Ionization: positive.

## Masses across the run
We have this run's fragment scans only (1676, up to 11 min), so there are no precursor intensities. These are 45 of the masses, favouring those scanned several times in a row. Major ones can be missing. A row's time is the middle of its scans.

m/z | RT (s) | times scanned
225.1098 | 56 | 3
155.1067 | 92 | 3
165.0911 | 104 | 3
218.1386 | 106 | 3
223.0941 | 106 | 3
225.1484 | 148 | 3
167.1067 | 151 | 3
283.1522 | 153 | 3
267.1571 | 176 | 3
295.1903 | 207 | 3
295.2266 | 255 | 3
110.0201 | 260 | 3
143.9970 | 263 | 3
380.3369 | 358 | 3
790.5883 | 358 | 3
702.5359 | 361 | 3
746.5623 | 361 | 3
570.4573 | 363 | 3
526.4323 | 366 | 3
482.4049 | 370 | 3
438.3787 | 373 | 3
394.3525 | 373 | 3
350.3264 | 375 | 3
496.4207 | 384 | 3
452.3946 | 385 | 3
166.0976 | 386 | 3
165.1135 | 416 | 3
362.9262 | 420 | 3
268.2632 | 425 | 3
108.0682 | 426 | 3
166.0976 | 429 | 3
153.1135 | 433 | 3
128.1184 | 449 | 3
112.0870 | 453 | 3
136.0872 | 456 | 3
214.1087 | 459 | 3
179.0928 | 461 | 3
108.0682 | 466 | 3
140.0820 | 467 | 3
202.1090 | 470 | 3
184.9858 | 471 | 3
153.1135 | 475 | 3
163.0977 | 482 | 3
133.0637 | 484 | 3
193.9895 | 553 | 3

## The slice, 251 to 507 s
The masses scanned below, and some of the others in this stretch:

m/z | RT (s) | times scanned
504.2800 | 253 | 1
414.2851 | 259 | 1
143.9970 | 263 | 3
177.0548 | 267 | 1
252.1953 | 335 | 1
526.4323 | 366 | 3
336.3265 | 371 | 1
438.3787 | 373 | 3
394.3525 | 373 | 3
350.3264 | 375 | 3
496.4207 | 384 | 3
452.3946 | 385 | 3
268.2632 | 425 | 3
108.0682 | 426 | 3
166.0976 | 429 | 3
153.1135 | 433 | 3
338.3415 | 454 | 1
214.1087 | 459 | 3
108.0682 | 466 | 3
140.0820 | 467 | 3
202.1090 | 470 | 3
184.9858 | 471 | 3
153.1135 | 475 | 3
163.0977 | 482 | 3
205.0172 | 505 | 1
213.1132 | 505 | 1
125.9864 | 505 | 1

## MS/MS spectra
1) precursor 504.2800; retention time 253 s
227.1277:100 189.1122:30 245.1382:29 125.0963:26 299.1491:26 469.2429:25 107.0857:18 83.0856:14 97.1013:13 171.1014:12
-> Best ion formula, uncertain: C24H42NO10+.
Annotated peaks: 469.2429 = C24H37O9+; 299.1491 = C15H23O6+; 245.1382 = C12H21O5+; 227.1277 = C12H19O4+; 189.1122 = C9H17O4+; 171.1014 = C9H15O3+; 125.0963 = C8H13O+; 107.0857 = C8H11+; 97.1013 = C7H13+; 83.0856 = C6H11+

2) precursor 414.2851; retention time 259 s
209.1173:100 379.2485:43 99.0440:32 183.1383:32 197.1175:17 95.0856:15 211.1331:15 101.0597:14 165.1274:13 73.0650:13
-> Best ion formula, uncertain: C22H40NO6+. Estimated probability 0.73.
Annotated peaks: 379.2485 = C22H35O5+; 211.1331 = C12H19O3+; 209.1173 = C12H17O3+; 197.1175 = C11H17O3+; 183.1383 = C11H19O2+; 165.1274 = C11H17O+; 101.0597 = C5H9O2+; 99.0440 = C5H7O2+; 95.0856 = C7H11+; 73.0650 = C4H9O+

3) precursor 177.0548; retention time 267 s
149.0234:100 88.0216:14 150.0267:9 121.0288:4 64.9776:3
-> Likely Monoethyl phthalate, CCOC(=O)c1ccccc1C(=O)O (C10H10O4, [M+H-H2O]+). Estimated probability 0.74.
Structure candidates for C10H10O4 [M+H-H2O]+, most likely first: 0.74 Monoethyl phthalate, CCOC(=O)c1ccccc1C(=O)O; 0.26 something else
Annotated peaks: 149.0234 = C8H5O3+; 121.0288 = C7H5O2+ (piece *c1ccccc1C(=O)O)

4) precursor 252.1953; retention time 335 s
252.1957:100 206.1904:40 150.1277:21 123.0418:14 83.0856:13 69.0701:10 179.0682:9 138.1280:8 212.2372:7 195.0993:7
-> Best ion formula, uncertain: C15H26NO2+. Estimated probability 0.79.
Annotated peaks: 252.1957 = C15H26NO2+ precursor; 206.1904 = C14H24N+; 150.1277 = C10H16N+; 138.1280 = C9H16N+; 83.0856 = C6H11+; 69.0701 = C5H9+

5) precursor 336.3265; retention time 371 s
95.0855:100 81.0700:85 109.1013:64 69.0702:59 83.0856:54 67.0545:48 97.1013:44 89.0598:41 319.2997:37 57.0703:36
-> Tentatively the lipid FA 22:2 amide (C22H41NO, [M+H]+). Estimated probability 0.60.
Annotated peaks: 319.2997 = C22H39O+; 109.1013 = C8H13+; 97.1013 = C7H13+; 95.0855 = C7H11+; 83.0856 = C6H11+; 81.0700 = C6H9+; 69.0702 = C5H9+; 67.0545 = C5H7+; 57.0703 = C4H9+

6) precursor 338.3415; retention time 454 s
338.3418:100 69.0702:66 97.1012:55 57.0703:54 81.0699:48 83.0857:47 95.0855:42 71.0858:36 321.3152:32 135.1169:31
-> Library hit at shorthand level: FA 22:1 amide | C22H43NO | [M+H]+.
Annotated peaks: 338.3418 = C22H44NO+ precursor; 321.3152 = C22H41O+; 135.1169 = C10H15+; 97.1012 = C7H13+; 95.0855 = C7H11+; 83.0857 = C6H11+; 81.0699 = C6H9+; 71.0858 = C5H11+; 69.0702 = C5H9+; 57.0703 = C4H9+

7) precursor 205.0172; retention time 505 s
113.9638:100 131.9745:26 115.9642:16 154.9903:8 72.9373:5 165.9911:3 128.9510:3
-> Likely inorganic or metal-containing ion. Estimated probability 0.80.

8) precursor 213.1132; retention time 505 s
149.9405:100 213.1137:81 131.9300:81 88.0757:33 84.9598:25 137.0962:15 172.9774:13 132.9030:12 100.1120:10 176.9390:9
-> Likely inorganic or metal-containing ion. A better scan would help confirm this. Estimated probability 0.78.

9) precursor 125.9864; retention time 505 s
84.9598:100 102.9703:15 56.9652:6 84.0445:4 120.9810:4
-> Likely calcium adduct ion: CaC3H4NO2+. Estimated probability 0.65.

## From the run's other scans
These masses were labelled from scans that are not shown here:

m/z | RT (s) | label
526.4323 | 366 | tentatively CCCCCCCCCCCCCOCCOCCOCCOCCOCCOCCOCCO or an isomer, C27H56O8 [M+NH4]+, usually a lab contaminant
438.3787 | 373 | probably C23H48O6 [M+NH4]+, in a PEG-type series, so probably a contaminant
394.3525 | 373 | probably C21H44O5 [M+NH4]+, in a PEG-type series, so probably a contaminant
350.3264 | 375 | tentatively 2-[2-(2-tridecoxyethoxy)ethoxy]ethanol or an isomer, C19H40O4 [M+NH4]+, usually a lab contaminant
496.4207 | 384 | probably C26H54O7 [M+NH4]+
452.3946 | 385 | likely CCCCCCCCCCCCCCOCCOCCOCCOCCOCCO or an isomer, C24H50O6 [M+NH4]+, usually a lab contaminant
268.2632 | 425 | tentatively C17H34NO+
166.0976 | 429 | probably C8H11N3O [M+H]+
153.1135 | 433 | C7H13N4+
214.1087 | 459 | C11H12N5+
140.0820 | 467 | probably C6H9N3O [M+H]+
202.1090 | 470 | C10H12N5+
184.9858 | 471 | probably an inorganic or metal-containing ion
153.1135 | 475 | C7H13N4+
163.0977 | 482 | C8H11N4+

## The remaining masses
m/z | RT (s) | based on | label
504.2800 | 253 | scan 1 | tentatively C24H42NO10+
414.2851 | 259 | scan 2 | tentatively C22H40NO6+
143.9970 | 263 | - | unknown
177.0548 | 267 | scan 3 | likely Monoethyl phthalate, C10H10O4 [M+H-H2O]+, usually a lab contaminant
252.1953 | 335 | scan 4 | tentatively C15H26NO2+
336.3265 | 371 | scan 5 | tentatively FA 22:2 amide, C22H41NO [M+H]+, usually a lab contaminant
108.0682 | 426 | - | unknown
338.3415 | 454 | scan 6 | putatively FA 22:1 amide, C22H43NO [M+H]+, usually a lab contaminant
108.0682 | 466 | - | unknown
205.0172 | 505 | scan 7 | probably an inorganic or metal-containing ion
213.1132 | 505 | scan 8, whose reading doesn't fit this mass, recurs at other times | unknown (perhaps background, or a peak's tail)
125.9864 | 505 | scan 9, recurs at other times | probably a calcium adduct ion (perhaps background, or a peak's tail)